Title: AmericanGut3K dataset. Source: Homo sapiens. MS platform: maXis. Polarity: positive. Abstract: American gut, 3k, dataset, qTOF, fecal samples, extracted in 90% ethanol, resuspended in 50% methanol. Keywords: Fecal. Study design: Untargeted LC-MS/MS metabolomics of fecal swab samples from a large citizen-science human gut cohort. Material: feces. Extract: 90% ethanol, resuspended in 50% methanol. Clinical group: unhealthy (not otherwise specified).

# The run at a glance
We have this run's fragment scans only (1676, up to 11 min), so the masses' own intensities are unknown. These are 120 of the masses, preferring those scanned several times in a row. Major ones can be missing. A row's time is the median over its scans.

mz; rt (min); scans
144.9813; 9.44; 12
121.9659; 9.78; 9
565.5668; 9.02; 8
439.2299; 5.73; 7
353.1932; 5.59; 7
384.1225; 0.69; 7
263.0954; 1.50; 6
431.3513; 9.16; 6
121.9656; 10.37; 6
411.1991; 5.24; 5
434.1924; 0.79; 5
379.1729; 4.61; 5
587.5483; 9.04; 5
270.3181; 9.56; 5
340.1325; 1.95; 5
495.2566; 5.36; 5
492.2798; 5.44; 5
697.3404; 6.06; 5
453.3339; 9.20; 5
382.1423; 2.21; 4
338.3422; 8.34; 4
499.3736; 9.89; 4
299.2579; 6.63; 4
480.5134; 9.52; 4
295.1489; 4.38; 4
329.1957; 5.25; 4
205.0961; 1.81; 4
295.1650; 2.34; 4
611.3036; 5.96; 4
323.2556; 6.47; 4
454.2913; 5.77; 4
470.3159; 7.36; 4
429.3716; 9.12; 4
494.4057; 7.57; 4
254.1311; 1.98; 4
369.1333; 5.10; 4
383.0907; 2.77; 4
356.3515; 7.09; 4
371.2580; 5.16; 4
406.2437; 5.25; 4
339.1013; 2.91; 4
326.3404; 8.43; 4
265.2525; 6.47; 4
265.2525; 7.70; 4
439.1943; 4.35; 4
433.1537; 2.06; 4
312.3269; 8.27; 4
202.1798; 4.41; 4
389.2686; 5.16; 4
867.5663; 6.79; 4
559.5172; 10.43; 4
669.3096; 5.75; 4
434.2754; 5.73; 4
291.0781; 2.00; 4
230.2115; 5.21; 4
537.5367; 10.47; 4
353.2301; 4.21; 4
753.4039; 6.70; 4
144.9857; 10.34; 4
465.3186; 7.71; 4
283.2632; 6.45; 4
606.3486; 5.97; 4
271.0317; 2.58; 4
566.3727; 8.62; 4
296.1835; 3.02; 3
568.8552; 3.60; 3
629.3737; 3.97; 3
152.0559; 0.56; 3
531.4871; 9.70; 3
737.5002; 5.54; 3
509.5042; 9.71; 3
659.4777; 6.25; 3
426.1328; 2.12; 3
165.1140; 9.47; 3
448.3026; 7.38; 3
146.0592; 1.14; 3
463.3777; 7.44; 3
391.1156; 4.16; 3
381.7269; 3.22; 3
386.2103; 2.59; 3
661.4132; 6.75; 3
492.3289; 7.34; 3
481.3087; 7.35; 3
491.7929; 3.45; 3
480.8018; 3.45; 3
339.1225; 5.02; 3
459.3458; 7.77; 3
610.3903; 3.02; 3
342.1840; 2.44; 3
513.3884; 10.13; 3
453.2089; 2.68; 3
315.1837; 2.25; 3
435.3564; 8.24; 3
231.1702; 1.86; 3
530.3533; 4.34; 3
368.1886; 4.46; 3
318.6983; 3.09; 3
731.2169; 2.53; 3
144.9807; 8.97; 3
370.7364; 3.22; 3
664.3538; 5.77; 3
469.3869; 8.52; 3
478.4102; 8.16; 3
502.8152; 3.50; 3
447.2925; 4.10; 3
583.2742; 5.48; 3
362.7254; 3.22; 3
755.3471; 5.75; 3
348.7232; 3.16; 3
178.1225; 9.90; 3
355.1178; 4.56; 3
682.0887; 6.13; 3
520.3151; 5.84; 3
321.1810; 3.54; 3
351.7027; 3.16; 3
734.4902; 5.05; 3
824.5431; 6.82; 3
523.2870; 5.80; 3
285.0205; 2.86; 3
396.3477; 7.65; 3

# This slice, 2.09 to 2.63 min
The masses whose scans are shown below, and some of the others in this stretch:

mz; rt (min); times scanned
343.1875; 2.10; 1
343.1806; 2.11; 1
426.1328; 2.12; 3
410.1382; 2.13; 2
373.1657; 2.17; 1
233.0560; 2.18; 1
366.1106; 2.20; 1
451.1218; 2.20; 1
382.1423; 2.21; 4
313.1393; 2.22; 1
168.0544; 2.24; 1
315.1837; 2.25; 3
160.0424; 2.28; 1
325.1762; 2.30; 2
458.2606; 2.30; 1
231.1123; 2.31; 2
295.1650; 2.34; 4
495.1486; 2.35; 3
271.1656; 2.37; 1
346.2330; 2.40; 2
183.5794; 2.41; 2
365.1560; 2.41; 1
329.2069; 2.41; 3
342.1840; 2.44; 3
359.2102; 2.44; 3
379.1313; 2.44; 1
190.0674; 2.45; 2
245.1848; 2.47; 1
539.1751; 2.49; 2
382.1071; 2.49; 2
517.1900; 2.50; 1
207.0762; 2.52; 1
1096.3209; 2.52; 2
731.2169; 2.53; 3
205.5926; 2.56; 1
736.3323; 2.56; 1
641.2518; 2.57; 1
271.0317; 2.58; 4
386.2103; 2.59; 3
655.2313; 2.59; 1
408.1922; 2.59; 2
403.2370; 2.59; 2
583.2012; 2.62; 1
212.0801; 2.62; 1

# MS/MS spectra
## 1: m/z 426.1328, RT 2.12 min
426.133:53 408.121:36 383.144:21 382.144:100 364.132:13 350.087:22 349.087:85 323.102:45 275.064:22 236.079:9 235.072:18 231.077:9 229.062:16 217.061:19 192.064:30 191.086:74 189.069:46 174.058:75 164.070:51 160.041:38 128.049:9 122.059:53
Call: Likely formula C18H23N3O7S ([M+H]+, ion C18H24N3O7S+). Estimated probability 0.96. Likely class: Carboxylic acids and derivatives.
Annotated peaks:
- 426.133 = C18H24N3O7S+ (precursor)
- 408.121 = C18H22N3O6S+ (H2O lost)
- 382.144 = C17H24N3O5S+ (CO2 lost)
- 364.132 = C17H22N3O4S+ (CH2O3 lost)
- 323.102 = C18H15N2O4+
- 275.064 = C17H11N2S+
- 235.072 = C11H11N2O4+
- 229.062 = C9H13N2O3S+
- 217.061 = C11H9N2O3+
- 192.064 = C10H10NO3+
- 191.086 = C15H11+
- 174.058 = C7H12NO2S+
- 164.070 = C9H10NO2+
- 160.041 = C6H10NO2S+
- 128.049 = C9H6N+
- 122.059 = C7H8NO+
Possible structures for C18H23N3O7S [M+H]+ (probability):
- CC(=O)NC(C(=O)NC(C(=O)O)C1NC(C(=O)O)C(C)(C)S1)c1ccc(O)cc1 (in silico) (0.09)
- CC(=O)NC(C(=O)NC(C=NC(C(=O)O)C(C)(C)S)C(=O)O)c1ccc(O)cc1 (in silico) (0.04)
- something else (0.87)

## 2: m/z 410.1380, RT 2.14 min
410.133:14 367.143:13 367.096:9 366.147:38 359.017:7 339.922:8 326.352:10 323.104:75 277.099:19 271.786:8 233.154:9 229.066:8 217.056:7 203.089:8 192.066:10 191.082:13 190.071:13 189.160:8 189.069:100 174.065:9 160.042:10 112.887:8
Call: Neutral losses: CO2 to 366.147. Formula candidates: C18H24N3O6S+, score 0.37. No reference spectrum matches.

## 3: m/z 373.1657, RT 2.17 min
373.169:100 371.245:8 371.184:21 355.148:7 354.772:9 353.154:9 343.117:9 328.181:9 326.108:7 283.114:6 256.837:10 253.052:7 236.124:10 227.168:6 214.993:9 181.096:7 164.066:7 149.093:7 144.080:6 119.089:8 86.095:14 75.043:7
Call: Small ions: 144.080 C10H10N+, 75.043 C3H7O2+. No confident formula. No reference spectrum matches.

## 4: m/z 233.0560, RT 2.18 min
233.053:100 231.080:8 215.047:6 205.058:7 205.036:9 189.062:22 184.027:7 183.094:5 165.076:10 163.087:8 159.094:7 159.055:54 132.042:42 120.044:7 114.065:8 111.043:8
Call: Tentative composition C11H9N2O4+.

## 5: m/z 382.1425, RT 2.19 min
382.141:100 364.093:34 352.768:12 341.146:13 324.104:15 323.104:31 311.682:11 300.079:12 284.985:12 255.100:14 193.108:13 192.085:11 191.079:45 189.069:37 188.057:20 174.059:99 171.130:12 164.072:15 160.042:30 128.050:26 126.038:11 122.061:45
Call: Tentative composition C17H24N3O5S+. Estimated probability 0.57.
Annotated peaks:
- 382.141 = C17H24N3O5S+ (precursor)
- 323.104 = C15H19N2O4S+ (C2H5NO lost)
- 300.079 = C15H14N3O2S+
- 193.108 = C11H15NO2+•
- 188.057 = C10H8N2O2+•
- 174.059 = C7H12NO2S+
- 160.042 = C6H10NO2S+
- 128.050 = C9H6N+
- 126.038 = C6H8NS+

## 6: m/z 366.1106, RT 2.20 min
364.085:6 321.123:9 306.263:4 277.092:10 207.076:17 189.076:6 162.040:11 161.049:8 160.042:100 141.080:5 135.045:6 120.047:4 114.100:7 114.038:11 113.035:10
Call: Tentative composition C16H20N3O5S+. A better scan would help confirm this. Estimated probability 0.68.
Annotated peaks:
- 207.076 = C10H11N2O3+
- 189.076 = C8H13O5+
- 160.042 = C6H10NO2S+
- 120.047 = C4H10NOS+
- 114.038 = C5H8NS+
- 113.035 = C4H5N2O2+
Possible structures for C16H19N3O5S [M+H]+ (probability):
- amoxicillin diketopiperazine, CC1(C)SC(C2NC(=O)C(c3ccc(O)cc3)NC2=O)NC1C(=O)O (0.11)
- something else (0.89)

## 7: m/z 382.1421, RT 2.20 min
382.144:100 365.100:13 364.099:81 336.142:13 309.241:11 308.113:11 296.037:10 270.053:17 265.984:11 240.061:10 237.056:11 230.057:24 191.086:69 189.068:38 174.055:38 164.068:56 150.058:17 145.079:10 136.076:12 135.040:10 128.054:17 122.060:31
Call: Small ions: 136.076 C8H10NO+, 122.060 C7H8NO+. No confident formula. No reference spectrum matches.

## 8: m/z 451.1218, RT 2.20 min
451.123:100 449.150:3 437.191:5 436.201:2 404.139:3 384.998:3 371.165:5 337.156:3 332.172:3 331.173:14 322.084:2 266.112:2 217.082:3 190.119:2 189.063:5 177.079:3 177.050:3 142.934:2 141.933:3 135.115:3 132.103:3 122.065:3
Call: Neutral losses: SO3 to 371.165. No confident formula. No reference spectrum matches.

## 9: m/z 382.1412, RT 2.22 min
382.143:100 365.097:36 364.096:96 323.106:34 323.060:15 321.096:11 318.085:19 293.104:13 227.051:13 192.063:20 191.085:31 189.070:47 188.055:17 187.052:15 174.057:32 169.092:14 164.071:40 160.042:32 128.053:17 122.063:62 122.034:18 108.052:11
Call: Small ions: 122.034 C5H4N3O+. No confident formula. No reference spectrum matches.

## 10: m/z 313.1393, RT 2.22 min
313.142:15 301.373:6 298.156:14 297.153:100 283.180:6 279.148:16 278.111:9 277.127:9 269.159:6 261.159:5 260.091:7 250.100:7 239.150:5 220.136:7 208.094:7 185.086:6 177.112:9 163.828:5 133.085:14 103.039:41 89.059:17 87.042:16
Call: Tentative composition C14H21N2O6+. Another ion of the same compound would help confirm this. Some main peaks are unassigned, so the spectrum may be mixed.

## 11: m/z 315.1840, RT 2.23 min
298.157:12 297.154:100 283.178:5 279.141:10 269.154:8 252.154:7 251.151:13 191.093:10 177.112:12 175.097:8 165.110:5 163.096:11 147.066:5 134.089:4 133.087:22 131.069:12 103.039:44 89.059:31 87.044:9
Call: Likely magnesium adduct ion: MgC15H31O3S+. Estimated probability 0.50.

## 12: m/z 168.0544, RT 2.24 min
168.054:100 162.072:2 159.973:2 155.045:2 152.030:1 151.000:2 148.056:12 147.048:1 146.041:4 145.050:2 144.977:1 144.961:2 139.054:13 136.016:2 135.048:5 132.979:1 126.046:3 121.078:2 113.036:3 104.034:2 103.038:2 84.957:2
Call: No confident formula. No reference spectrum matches.

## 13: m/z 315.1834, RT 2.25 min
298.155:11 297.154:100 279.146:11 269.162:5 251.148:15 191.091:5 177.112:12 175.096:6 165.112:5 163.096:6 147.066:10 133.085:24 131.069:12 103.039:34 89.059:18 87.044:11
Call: Likely magnesium adduct ion: MgC15H31O3S+. Estimated probability 0.50.

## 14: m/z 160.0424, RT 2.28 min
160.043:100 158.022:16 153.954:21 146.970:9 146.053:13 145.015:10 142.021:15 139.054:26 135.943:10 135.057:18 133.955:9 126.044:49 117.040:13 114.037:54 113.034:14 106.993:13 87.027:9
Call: Likely formula C6H9NO2S ([M+H]+, ion C6H10NO2S+). Some main peaks are unassigned, so the spectrum may be mixed.

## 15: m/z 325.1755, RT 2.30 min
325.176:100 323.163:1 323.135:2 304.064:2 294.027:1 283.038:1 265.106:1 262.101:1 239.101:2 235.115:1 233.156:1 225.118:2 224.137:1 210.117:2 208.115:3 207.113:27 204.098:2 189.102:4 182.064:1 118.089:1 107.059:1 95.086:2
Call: Tentative composition C16H25N2O5+. A better scan would help confirm this. Estimated probability 0.64.
Annotated peaks:
- 325.176 = C16H25N2O5+ (precursor)
- 265.106 = C14H17O5+ (C2H8N2 lost)
- 239.101 = C11H15N2O4+ (C5H10O lost)
- 207.113 = C11H15N2O2+
- 189.102 = C11H13N2O+
- 107.059 = C6H7N2+
- 95.086 = C7H11+

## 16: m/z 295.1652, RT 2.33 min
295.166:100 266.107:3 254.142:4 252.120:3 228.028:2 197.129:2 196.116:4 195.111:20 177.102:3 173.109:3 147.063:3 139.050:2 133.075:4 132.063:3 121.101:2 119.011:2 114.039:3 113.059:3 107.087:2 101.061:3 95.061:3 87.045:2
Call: Tentative composition C15H23N2O4+.

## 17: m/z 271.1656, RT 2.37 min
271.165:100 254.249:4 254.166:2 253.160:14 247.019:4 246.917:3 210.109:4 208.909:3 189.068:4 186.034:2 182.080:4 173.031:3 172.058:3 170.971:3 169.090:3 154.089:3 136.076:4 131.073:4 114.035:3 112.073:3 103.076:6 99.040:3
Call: Small ions: 136.076 C8H10NO+, 103.076 C5H11O2+. Possible markers: 136.076 (tyrosine immonium). No confident formula. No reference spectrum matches.

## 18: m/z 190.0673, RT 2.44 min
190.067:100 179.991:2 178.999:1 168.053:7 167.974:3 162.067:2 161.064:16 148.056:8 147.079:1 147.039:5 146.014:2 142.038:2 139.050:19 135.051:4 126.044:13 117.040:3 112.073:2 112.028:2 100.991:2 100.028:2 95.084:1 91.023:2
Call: Neutral losses: C2H2O to 148.056. No confident formula. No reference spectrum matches.

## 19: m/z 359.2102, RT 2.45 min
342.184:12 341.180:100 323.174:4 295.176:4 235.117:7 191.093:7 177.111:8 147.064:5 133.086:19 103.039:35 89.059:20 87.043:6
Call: Likely magnesium adduct ion: MgC17H35O4S+. Estimated probability 0.81.

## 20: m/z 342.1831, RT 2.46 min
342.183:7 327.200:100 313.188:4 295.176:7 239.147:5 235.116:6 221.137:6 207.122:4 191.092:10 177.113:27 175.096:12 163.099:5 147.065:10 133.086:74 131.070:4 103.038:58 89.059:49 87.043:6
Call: Likely magnesium adduct ion: MgC18H28N3S+. Estimated probability 0.64.

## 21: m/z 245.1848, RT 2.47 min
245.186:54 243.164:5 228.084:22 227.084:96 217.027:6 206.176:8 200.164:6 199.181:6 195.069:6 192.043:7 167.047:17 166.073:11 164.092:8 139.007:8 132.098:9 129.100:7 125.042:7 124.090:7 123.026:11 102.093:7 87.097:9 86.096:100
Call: [M+H]+ of C12H24N2O3; a weak lead is Leucylleucine, CC(C)CC(N)C(=O)NC(CC(C)C)C(=O)O or something close to it.

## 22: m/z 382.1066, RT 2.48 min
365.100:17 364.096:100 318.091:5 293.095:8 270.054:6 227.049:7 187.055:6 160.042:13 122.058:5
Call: Tentative composition C16H20N3O6S+. Estimated probability 0.57.
Annotated peaks:
- 364.096 = C16H18N3O5S+ (H2O lost)
- 318.091 = C15H16N3O3S+ (CH2O2 + H2O lost)
- 293.095 = C14H17N2O3S+ (C2H3NO3 lost)
- 270.054 = C10H12N3O4S+
- 160.042 = C6H10NO2S+
Possible structures for C16H19N3O6S [M+H]+ (probability):
- COc1cc(C(C)=NN=C2NC(=O)C(CC(=O)O)S2)cc(OC)c1OC (0.14)
- something else (0.86)

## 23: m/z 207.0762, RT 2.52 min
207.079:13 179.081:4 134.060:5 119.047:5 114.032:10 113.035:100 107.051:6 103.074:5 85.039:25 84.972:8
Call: Likely formula C10H10N2O3 ([M+H]+, ion C10H11N2O3+). Estimated probability 0.72.
Annotated peaks:
- 179.081 = C9H11N2O2+ (CO lost)
- 134.060 = C8H8NO+ (C2H3NO2 lost)
- 113.035 = C4H5N2O2+ (C6H6O lost)
- 85.039 = C3H5N2O+

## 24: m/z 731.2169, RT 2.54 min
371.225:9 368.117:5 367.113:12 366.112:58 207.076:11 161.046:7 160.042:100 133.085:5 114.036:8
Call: The ion is C32H39N6O10S2+. Estimated probability 0.99.
Annotated peaks:
- 207.076 = C10H11N2O3+
- 160.042 = C6H10NO2S+
- 133.085 = C6H13O3+
- 114.036 = C5H8NS+

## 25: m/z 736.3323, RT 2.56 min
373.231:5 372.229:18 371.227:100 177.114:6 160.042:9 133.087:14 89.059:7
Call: Small ions: 133.087 C6H13O3+, 89.059 C4H9O2+. No confident formula. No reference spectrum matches.

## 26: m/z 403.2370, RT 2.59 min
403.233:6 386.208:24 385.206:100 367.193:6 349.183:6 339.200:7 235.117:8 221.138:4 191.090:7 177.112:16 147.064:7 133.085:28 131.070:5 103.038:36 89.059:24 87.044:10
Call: Likely magnesium adduct ion: MgC14H36N4O6Na+. Estimated probability 0.73.

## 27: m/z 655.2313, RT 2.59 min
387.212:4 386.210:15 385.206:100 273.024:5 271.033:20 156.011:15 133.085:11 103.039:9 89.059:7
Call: Small ions: 103.039 C4H7O3+, 89.059 C4H9O2+. No confident formula. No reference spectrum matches.

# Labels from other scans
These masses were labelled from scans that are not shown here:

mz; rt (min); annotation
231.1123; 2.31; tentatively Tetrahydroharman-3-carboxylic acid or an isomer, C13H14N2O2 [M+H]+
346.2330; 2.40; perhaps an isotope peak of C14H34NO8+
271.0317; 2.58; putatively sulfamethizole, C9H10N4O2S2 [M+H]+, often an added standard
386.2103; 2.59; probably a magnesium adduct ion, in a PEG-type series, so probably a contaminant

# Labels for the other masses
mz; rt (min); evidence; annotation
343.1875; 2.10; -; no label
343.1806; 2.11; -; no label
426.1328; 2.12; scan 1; probably C18H23N3O7S [M+H]+
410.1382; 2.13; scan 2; no label
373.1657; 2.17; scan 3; no label
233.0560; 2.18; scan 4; tentatively C11H9N2O4+
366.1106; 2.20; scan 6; tentatively C16H20N3O5S+
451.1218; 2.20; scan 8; no label
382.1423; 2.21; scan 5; tentatively C17H24N3O5S+
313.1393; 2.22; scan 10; tentatively C14H21N2O6+ (the spectrum may be mixed)
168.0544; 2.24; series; likely a PEG-type polymer or detergent, in a series with steps of C2H4O
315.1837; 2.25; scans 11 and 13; probably a magnesium adduct ion, in a PEG-type series, so probably a contaminant
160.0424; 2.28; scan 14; probably C6H9NO2S [M+H]+ (the spectrum may be mixed)
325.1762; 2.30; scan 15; tentatively C16H25N2O5+
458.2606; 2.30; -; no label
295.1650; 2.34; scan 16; tentatively C15H23N2O4+
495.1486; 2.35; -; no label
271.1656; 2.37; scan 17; no label
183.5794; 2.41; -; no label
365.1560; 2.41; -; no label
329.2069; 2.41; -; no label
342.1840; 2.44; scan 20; probably a magnesium adduct ion, in a PEG-type series, so probably a contaminant
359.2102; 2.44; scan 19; probably a magnesium adduct ion, in a PEG-type series, so probably a contaminant
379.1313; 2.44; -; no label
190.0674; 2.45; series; likely a PEG-type polymer or detergent, in a series with steps of C2H4O
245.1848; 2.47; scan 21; tentatively Leucylleucine or an isomer, C12H24N2O3 [M+H]+
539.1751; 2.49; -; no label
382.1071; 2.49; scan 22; tentatively C16H20N3O6S+
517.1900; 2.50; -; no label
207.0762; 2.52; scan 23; probably C10H10N2O3 [M+H]+
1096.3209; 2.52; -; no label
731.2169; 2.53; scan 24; C32H39N6O10S2+
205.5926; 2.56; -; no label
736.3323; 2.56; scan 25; no label
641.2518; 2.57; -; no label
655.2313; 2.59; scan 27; no label
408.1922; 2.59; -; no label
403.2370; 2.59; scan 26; probably a magnesium adduct ion, in a PEG-type series, so probably a contaminant
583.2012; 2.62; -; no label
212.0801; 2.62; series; likely a PEG-type polymer or detergent, in a series with steps of C2H4O